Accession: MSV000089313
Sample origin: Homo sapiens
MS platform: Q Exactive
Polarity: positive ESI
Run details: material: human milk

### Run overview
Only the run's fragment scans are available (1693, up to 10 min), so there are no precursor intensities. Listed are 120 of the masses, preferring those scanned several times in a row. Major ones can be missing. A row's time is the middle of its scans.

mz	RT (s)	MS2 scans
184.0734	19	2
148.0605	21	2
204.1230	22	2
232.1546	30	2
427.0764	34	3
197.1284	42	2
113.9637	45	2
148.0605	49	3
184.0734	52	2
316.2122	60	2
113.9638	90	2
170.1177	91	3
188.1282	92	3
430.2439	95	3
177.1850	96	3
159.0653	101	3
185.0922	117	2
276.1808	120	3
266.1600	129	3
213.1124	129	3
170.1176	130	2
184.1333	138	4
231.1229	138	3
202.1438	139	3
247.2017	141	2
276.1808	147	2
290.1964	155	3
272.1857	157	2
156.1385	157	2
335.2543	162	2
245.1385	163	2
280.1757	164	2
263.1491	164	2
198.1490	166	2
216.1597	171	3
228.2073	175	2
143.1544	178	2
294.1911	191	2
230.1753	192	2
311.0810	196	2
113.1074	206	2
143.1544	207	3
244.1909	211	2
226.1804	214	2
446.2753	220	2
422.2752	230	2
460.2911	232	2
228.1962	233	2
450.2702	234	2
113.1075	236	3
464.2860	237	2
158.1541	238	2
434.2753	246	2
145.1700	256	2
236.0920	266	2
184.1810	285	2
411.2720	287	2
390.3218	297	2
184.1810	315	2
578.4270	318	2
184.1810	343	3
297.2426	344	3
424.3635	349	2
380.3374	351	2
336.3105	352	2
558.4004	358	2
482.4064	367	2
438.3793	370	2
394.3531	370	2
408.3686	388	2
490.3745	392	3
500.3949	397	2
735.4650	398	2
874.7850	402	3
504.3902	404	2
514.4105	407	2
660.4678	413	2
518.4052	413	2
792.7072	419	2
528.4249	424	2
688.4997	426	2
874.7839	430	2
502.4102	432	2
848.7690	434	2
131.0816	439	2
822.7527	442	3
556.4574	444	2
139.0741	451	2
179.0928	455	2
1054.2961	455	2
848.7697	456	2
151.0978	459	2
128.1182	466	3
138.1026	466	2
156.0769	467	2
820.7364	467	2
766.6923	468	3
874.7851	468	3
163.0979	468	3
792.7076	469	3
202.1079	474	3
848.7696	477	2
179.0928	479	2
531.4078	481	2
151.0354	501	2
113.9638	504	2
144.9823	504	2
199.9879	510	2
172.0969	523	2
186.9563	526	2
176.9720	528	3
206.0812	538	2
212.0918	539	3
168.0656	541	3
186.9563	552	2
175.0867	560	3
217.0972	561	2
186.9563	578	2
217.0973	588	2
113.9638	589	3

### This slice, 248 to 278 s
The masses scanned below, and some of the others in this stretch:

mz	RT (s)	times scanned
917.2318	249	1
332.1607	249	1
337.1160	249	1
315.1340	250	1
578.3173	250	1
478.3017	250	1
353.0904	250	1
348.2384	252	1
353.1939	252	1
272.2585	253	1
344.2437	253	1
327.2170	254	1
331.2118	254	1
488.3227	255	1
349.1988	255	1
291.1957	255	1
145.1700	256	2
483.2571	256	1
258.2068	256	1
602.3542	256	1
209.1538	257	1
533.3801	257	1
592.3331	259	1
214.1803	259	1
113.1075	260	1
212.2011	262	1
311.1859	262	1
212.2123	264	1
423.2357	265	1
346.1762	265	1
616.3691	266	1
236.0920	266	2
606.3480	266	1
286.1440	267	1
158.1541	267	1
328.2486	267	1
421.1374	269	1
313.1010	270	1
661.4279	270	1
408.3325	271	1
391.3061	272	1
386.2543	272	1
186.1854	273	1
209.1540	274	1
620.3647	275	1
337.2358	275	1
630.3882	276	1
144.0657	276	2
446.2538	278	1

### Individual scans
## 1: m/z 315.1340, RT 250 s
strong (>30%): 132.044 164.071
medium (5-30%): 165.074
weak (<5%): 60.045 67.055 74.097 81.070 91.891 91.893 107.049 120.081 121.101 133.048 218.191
Likely COC(=O)Nc1ccc(Cc2ccc(NC(=O)OC)cc2)cc1 (C17H18N2O4, [M+H]+).
Assigned peaks:
m/z 164.071 C9H10NO2+ (*Cc1ccc(NC(=O)OC)cc1)
m/z 132.044 C8H6NO+
Possible structures for C17H18N2O4 [M+H]+ (probability):
0.74 COC(=O)Nc1ccc(Cc2ccc(NC(=O)OC)cc2)cc1
0.26 none of these

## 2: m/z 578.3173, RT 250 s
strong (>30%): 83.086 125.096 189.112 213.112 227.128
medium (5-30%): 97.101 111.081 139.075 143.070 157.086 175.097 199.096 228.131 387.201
Best ion formula, uncertain: C27H48NO12+.
Assigned peaks:
m/z 387.201 C19H31O8+
m/z 227.128 C12H19O4+
m/z 213.112 C11H17O4+
m/z 199.096 C10H15O4+
m/z 189.112 C9H17O4+
m/z 175.097 C8H15O4+
m/z 157.086 C8H13O3+
m/z 143.070 C7H11O3+
m/z 139.075 C8H11O2+
m/z 125.096 C8H13O+
m/z 111.081 C7H11O+
m/z 97.101 C7H13+
m/z 83.086 C6H11+

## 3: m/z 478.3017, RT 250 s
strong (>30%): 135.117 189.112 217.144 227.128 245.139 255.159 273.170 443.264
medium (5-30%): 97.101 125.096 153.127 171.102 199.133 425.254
Best ion formula, uncertain: C23H44NO9+.
Assigned peaks:
m/z 443.264 C23H39O8+ (loss of H2O + NH3)
m/z 425.254 C23H37O7+ (loss of 2 H2O + NH3)
m/z 273.170 C14H25O5+
m/z 255.159 C14H23O4+
m/z 245.139 C12H21O5+
m/z 227.128 C12H19O4+
m/z 217.144 C11H21O4+
m/z 199.133 C11H19O3+
m/z 189.112 C9H17O4+
m/z 171.102 C9H15O3+
m/z 153.127 C10H17O+
m/z 135.117 C10H15+
m/z 125.096 C8H13O+
m/z 97.101 C7H13+

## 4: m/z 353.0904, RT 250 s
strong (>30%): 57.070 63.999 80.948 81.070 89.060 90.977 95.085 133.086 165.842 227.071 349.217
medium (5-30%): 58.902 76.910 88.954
Comes out with scan 1, and the two masses fit one molecule, C17H18N2O4, as [M+H]+ there and [M+K]+ here. So this ion is probably C17H18KN2O4+.

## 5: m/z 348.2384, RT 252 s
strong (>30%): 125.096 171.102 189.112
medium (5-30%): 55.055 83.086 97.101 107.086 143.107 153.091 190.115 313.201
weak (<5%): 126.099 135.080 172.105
Ion C17H34NO6+, likely [M+NH4]+ of C17H30O6; structure open.
Assigned peaks:
m/z 313.201 C17H29O5+ (loss of H2O + NH3)
m/z 189.112 C9H17O4+
m/z 171.102 C9H15O3+
m/z 153.091 C9H13O2+
m/z 143.107 C8H15O2+
m/z 135.080 C9H11O+
m/z 125.096 C8H13O+
m/z 107.086 C8H11+
m/z 97.101 C7H13+
m/z 83.086 C6H11+
m/z 55.055 C4H7+

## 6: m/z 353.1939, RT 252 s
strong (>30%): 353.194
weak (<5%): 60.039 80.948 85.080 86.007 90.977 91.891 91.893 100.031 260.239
Appears at about the same time as scan 5, and the two masses fit one molecule, C17H30O6, as [M+NH4]+ there and [M+Na]+ here. The ion is then C17H30NaO6+.

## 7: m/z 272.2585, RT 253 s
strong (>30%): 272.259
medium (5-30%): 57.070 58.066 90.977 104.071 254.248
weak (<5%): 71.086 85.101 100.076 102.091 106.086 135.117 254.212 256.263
Tentatively 2-(Dodecyldimethylammonio)acetate, CCCCCCCCCCCC[N+](C)(C)CC(=O)[O-] or a related isomer (C16H33NO2, [M+H]+).
Assigned peaks:
m/z 272.259 C16H34NO2+ (precursor)
m/z 254.248 C16H32NO+ (loss of H2O)
m/z 135.117 C10H15+
m/z 106.086 C4H12NO2+
m/z 104.071 C4H10NO2+
m/z 102.091 C5H12NO+
m/z 100.076 C5H10NO+
m/z 85.101 C6H13+
m/z 71.086 C5H11+
m/z 58.066 C3H8N+
m/z 57.070 C4H9+

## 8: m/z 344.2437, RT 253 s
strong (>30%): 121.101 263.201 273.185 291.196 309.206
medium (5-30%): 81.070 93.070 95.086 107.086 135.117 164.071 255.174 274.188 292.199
Ion C18H34NO5+, likely [M+NH4]+ of C18H30O5; structure open.
Assigned peaks:
m/z 309.206 C18H29O4+ (loss of H2O + NH3)
m/z 291.196 C18H27O3+ (loss of 2 H2O + NH3)
m/z 273.185 C18H25O2+
m/z 263.201 C17H27O2+
m/z 255.174 C18H23O+
m/z 164.071 C9H10NO2+
m/z 135.117 C10H15+
m/z 121.101 C9H13+
m/z 107.086 C8H11+
m/z 95.086 C7H11+
m/z 93.070 C7H9+
m/z 81.070 C6H9+

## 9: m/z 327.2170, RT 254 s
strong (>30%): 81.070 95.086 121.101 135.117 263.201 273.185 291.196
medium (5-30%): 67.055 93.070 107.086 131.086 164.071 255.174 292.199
Comes out with scan 8, and the two masses fit one molecule, C18H30O5, as [M+NH4]+ there and [M+H]+ here. So this ion is probably C18H31O5+.
Assigned peaks:
m/z 291.196 C18H27O3+ (loss of 2 H2O)
m/z 273.185 C18H25O2+ (loss of 3 H2O)
m/z 263.201 C17H27O2+ (loss of CH2O2 + H2O)
m/z 255.174 C18H23O+
m/z 135.117 C10H15+
m/z 131.086 C10H11+
m/z 121.101 C9H13+
m/z 107.086 C8H11+
m/z 95.086 C7H11+
m/z 93.070 C7H9+
m/z 81.070 C6H9+
m/z 67.055 C5H7+

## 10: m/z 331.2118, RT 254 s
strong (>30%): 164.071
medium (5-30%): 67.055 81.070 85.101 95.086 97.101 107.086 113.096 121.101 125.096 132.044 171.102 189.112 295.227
Comes out with scan 5, and the two masses fit one molecule, C17H30O6, as [M+NH4]+ there and [M+H]+ here. That would make the ion C17H31O6+.

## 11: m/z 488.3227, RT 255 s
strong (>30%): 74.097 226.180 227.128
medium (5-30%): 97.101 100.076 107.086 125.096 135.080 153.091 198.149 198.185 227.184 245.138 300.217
Formula C25H45NO8 ([M+H]+), rings plus double bonds: 4. No structure assigned.
Assigned peaks:
m/z 300.217 C16H30NO4+
m/z 245.138 C12H21O5+
m/z 227.128 C12H19O4+
m/z 226.180 C13H24NO2+
m/z 198.185 C12H24NO+
m/z 198.149 C11H20NO2+
m/z 153.091 C9H13O2+
m/z 135.080 C9H11O+
m/z 125.096 C8H13O+
m/z 107.086 C8H11+
m/z 100.076 C5H10NO+
m/z 97.101 C7H13+
m/z 74.097 C4H12N+

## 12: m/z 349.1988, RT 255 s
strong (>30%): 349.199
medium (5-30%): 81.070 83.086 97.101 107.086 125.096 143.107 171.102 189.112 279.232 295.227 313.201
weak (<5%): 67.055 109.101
Elutes with scan 8, and the two masses fit one molecule, C18H30O5, as [M+NH4]+ there and [M+Na]+ here. So this ion is probably C18H30NaO5+.
Assigned peaks:
m/z 349.199 C18H30NaO5+ (precursor)
m/z 313.201 C17H29O5+ (loss of CHNa)
m/z 189.112 C9H17O4+
m/z 171.102 C9H15O3+
m/z 143.107 C8H15O2+
m/z 125.096 C8H13O+
m/z 109.101 C8H13+
m/z 107.086 C8H11+
m/z 97.101 C7H13+
m/z 83.086 C6H11+
m/z 81.070 C6H9+
m/z 67.055 C5H7+

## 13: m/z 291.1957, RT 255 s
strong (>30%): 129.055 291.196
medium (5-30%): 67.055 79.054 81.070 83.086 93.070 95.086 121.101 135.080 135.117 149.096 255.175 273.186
Appears at about the same time as scan 8, and the two masses fit one molecule, C18H30O5, as [M+NH4]+ there and [M+H-2H2O]+ here. So this ion is probably C18H27O3+.
Assigned peaks:
m/z 291.196 C18H27O3+ (precursor)
m/z 273.186 C18H25O2+ (loss of H2O)
m/z 255.175 C18H23O+ (loss of 2 H2O)
m/z 149.096 C10H13O+
m/z 135.117 C10H15+
m/z 135.080 C9H11O+
m/z 129.055 C6H9O3+
m/z 121.101 C9H13+
m/z 95.086 C7H11+
m/z 93.070 C7H9+
m/z 83.086 C6H11+
m/z 81.070 C6H9+
m/z 79.054 C6H7+
m/z 67.055 C5H7+

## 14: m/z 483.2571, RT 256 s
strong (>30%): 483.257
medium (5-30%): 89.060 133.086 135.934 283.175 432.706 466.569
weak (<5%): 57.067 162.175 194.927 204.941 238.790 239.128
Best ion formula, uncertain: C23H40NaO9+. This ion alone may not settle the call.

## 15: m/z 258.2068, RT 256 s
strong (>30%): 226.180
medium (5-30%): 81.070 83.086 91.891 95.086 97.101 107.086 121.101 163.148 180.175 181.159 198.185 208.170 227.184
Ion C14H28NO3+, likely [M+H]+ of C14H27NO3; structure open.
Assigned peaks:
m/z 226.180 C13H24NO2+ (loss of CH4O)
m/z 208.170 C13H22NO+
m/z 198.185 C12H24NO+ (loss of C2H4O2)
m/z 181.159 C12H21O+ (loss of C2H7NO2)
m/z 180.175 C12H22N+ (loss of C2H6O3)
m/z 163.148 C12H19+
m/z 121.101 C9H13+
m/z 107.086 C8H11+
m/z 97.101 C7H13+
m/z 95.086 C7H11+
m/z 83.086 C6H11+
m/z 81.070 C6H9+
Possible structures for C14H27NO3 [M+H]+ (probability):
0.09 COC(=O)CCCCCCCCCCCC(N)=O (in silico)
0.03 14-amino-14-oxotetradecanoic acid, NC(=O)CCCCCCCCCCCCC(=O)O (in silico)
0.88 none of these

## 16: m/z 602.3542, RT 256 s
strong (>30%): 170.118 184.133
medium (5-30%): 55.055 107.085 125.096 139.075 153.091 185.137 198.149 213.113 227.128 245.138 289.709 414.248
Ion C30H52NO11+, likely [M+H]+ of C30H51NO11; structure open. This ion alone may not settle the call.
Assigned peaks:
m/z 414.248 C21H36NO7+
m/z 245.138 C12H21O5+
m/z 227.128 C12H19O4+
m/z 213.113 C11H17O4+
m/z 198.149 C11H20NO2+
m/z 184.133 C10H18NO2+
m/z 170.118 C9H16NO2+
m/z 153.091 C9H13O2+
m/z 139.075 C8H11O2+
m/z 125.096 C8H13O+
m/z 107.085 C8H11+
m/z 55.055 C4H7+

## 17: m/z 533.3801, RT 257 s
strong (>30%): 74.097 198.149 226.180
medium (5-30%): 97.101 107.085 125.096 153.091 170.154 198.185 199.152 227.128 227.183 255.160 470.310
Formula candidates: C27H53N2O8+ 0.58. If C27H53N2O8+: peaks explained: 470.310 C25H44NO7+, 255.160 C14H23O4+, 227.128 C12H19O4+, 226.180 C13H24NO2+, 198.185 C12H24NO+, 198.149 C11H20NO2+, 170.154 C10H20NO+, 153.091 C9H13O2+, 125.096 C8H13O+, 107.085 C8H11+, 97.101 C7H13+, 74.097 C4H12N+.

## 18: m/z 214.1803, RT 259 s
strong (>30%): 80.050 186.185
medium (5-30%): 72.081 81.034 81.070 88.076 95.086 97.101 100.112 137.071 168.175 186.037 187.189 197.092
Ion C12H24NO2+, likely [M+H]+ of C12H23NO2; structure open.
Assigned peaks:
m/z 186.185 C11H24NO+ (loss of CO)
m/z 168.175 C11H22N+ (loss of CH2O2)
m/z 100.112 C6H14N+
m/z 97.101 C7H13+
m/z 95.086 C7H11+
m/z 88.076 C4H10NO+
m/z 81.070 C6H9+
m/z 81.034 C5H5O+
m/z 80.050 C5H6N+
m/z 72.081 C4H10N+

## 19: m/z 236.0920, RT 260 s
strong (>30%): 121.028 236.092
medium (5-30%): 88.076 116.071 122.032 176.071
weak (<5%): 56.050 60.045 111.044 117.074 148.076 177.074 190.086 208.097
Composition C12H14NO4+; not identified further.
Assigned peaks:
m/z 236.092 C12H14NO4+ (precursor)
m/z 176.071 C10H10NO2+ (loss of C2H4O2)
m/z 121.028 C7H5O2+
m/z 116.071 C5H10NO2+
m/z 88.076 C4H10NO+

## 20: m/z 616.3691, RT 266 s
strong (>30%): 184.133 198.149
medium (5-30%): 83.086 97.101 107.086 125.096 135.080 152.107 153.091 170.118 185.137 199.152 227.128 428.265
Formula candidates: C31H54NO11+ 0.69. If C31H54NO11+: assigned ions: 428.265 C22H38NO7+, 227.128 C12H19O4+, 198.149 C11H20NO2+, 184.133 C10H18NO2+, 170.118 C9H16NO2+, 153.091 C9H13O2+, 152.107 C9H14NO+, 135.080 C9H11O+, 125.096 C8H13O+, 107.086 C8H11+, 97.101 C7H13+, 83.086 C6H11+.

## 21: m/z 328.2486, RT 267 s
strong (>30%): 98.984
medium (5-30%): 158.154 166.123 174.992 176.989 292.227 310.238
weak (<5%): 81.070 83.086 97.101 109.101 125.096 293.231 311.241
Best ion formula, uncertain: C18H34NO4+. Much of the strong signal is not assigned to this ion.

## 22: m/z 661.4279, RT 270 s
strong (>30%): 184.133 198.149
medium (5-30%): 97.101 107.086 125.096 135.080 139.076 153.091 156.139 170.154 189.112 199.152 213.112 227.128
Low-mass fragments fit 170.154 C10H20NO+, 156.139 C9H18NO+, 139.076 C8H11O2+, 135.080 C9H11O+, 125.096 C8H13O+, 107.086 C8H11+, 97.101 C7H13+. Formula candidates: C33H61N2O11+ 0.21.

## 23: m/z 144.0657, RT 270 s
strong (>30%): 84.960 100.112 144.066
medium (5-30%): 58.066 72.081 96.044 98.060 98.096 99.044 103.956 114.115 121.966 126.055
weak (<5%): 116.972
Composition C6H10NO3+; not identified further. This ion alone may not settle the call. Much of the strong signal is not assigned to this ion.

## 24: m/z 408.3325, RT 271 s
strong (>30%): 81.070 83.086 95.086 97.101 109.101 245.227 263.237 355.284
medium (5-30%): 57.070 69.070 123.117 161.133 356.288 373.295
Best ion formula, uncertain: C21H46NO6+. This ion alone may not settle the call.
Assigned peaks:
m/z 373.295 C21H41O5+ (loss of H2O + NH3)
m/z 355.284 C21H39O4+ (loss of 2 H2O + NH3)
m/z 263.237 C18H31O+
m/z 245.227 C18H29+
m/z 161.133 C12H17+
m/z 123.117 C9H15+
m/z 109.101 C8H13+
m/z 97.101 C7H13+
m/z 95.086 C7H11+
m/z 83.086 C6H11+
m/z 81.070 C6H9+
m/z 69.070 C5H9+
m/z 57.070 C4H9+

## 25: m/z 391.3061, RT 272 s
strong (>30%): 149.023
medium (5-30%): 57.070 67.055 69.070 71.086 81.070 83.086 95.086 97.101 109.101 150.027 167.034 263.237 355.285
Ion C21H43O6+, likely [M+H]+ of C21H42O6; structure open.

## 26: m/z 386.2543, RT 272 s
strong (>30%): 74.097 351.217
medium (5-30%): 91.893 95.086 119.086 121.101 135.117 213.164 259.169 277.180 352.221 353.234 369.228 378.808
Best ion formula, uncertain: C20H36NO6+.
Assigned peaks:
m/z 369.228 C20H33O6+ (loss of NH3)
m/z 351.217 C20H31O5+ (loss of H2O + NH3)
m/z 277.180 C17H25O3+
m/z 259.169 C17H23O2+
m/z 135.117 C10H15+
m/z 121.101 C9H13+
m/z 119.086 C9H11+
m/z 95.086 C7H11+

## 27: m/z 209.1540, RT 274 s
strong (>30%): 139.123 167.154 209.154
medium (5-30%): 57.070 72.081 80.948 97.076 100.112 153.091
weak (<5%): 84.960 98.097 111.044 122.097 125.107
Best ion formula, uncertain: C13H21O2+. A better scan would help confirm this. Much of the strong signal is not assigned to this ion.

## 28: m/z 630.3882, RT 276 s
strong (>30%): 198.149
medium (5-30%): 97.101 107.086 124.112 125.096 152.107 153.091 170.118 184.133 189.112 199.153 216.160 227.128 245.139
Low-mass fragments fit 170.118 C9H16NO2+, 153.091 C9H13O2+, 152.107 C9H14NO+, 125.096 C8H13O+, 124.112 C8H14N+, 107.086 C8H11+, 97.101 C7H13+. Formula candidates: C31H57N3O8P+ 0.48.

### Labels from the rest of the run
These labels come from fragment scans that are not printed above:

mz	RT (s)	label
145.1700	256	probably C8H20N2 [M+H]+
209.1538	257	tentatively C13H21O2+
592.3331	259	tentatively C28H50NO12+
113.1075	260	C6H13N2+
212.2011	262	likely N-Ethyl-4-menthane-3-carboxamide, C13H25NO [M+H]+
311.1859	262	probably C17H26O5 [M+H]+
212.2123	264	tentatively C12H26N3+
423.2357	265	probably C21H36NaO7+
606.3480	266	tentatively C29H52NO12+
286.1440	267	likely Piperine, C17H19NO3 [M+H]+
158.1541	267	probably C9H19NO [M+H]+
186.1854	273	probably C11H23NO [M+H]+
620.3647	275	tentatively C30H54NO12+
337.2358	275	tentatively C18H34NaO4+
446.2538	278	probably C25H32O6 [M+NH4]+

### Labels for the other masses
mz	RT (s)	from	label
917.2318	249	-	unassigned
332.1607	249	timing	probably [M+NH4]+ of the molecule that gives 315.1340 (likely COC(=O)Nc1ccc(Cc2ccc(NC(=O)OC)cc2)cc1), usually a lab contaminant
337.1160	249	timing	probably [M+Na]+ of the molecule that gives 315.1340 (likely COC(=O)Nc1ccc(Cc2ccc(NC(=O)OC)cc2)cc1), usually a lab contaminant
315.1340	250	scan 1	likely COC(=O)Nc1ccc(Cc2ccc(NC(=O)OC)cc2)cc1, C17H18N2O4 [M+H]+, usually a lab contaminant
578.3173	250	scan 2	tentatively C27H48NO12+
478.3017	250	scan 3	tentatively C23H44NO9+
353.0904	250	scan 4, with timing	probably [M+K]+ of the molecule that gives 315.1340 (likely COC(=O)Nc1ccc(Cc2ccc(NC(=O)OC)cc2)cc1), usually a lab contaminant
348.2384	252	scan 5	probably C17H30O6 [M+NH4]+
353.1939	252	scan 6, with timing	probably [M+Na]+ of the molecule that gives 348.2384 (C17H30O6)
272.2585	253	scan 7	tentatively 2-(Dodecyldimethylammonio)acetate or an isomer, C16H33NO2 [M+H]+, usually a lab contaminant
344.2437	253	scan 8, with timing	probably [M+NH4]+ of the molecule that gives 327.2170 (C18H30O5)
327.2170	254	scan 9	probably C18H30O5 [M+H]+
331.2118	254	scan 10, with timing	probably [M+H]+ of the molecule that gives 348.2384 (C17H30O6)
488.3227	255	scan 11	probably C25H45NO8 [M+H]+
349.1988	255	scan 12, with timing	probably [M+Na]+ of the molecule that gives 327.2170 (C18H30O5)
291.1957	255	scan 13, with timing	probably [M+H-2H2O]+ of the molecule that gives 327.2170 (C18H30O5)
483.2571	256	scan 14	tentatively C23H40NaO9+
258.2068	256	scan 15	probably C14H27NO3 [M+H]+
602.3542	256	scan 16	probably C30H51NO11 [M+H]+
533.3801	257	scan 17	unassigned
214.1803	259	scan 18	probably C12H23NO2 [M+H]+
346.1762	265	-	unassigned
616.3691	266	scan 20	unassigned
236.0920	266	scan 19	C12H14NO4+
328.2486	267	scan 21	tentatively C18H34NO4+ (the spectrum may be mixed)
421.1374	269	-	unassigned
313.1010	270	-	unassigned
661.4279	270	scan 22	unassigned
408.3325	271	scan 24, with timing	probably [M+NH4]+ of the molecule that gives 391.3061 (C21H42O6)
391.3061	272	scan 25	probably C21H42O6 [M+H]+
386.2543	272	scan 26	tentatively C20H36NO6+
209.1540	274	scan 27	tentatively C13H21O2+ (the spectrum may be mixed)
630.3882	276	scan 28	unassigned
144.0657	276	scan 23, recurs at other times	probably C6H10NO3+ (the spectrum may be mixed) (perhaps background, or a peak's tail)

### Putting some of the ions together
- At 250 s, 4 masses probably come from one molecule, likely COC(=O)Nc1ccc(Cc2ccc(NC(=O)OC)cc2)cc1 (C17H18N2O4), usually a lab contaminant: 315.1340 [M+H]+, 337.1160 [M+Na]+, 332.1607 [M+NH4]+ and 353.0904 [M+K]+.
- At 252 s, 3 masses probably come from one molecule, C17H30O6: 348.2384 [M+NH4]+, 331.2118 [M+H]+ and 353.1939 [M+Na]+.
- At 254 s, 4 masses probably come from one molecule, C18H30O5: 327.2170 [M+H]+, 349.1988 [M+Na]+, 344.2437 [M+NH4]+ and 291.1957 [M+H-2H2O]+.
- At 272 s, 2 masses probably come from one molecule, C21H42O6: 391.3061 [M+H]+ and 408.3325 [M+NH4]+.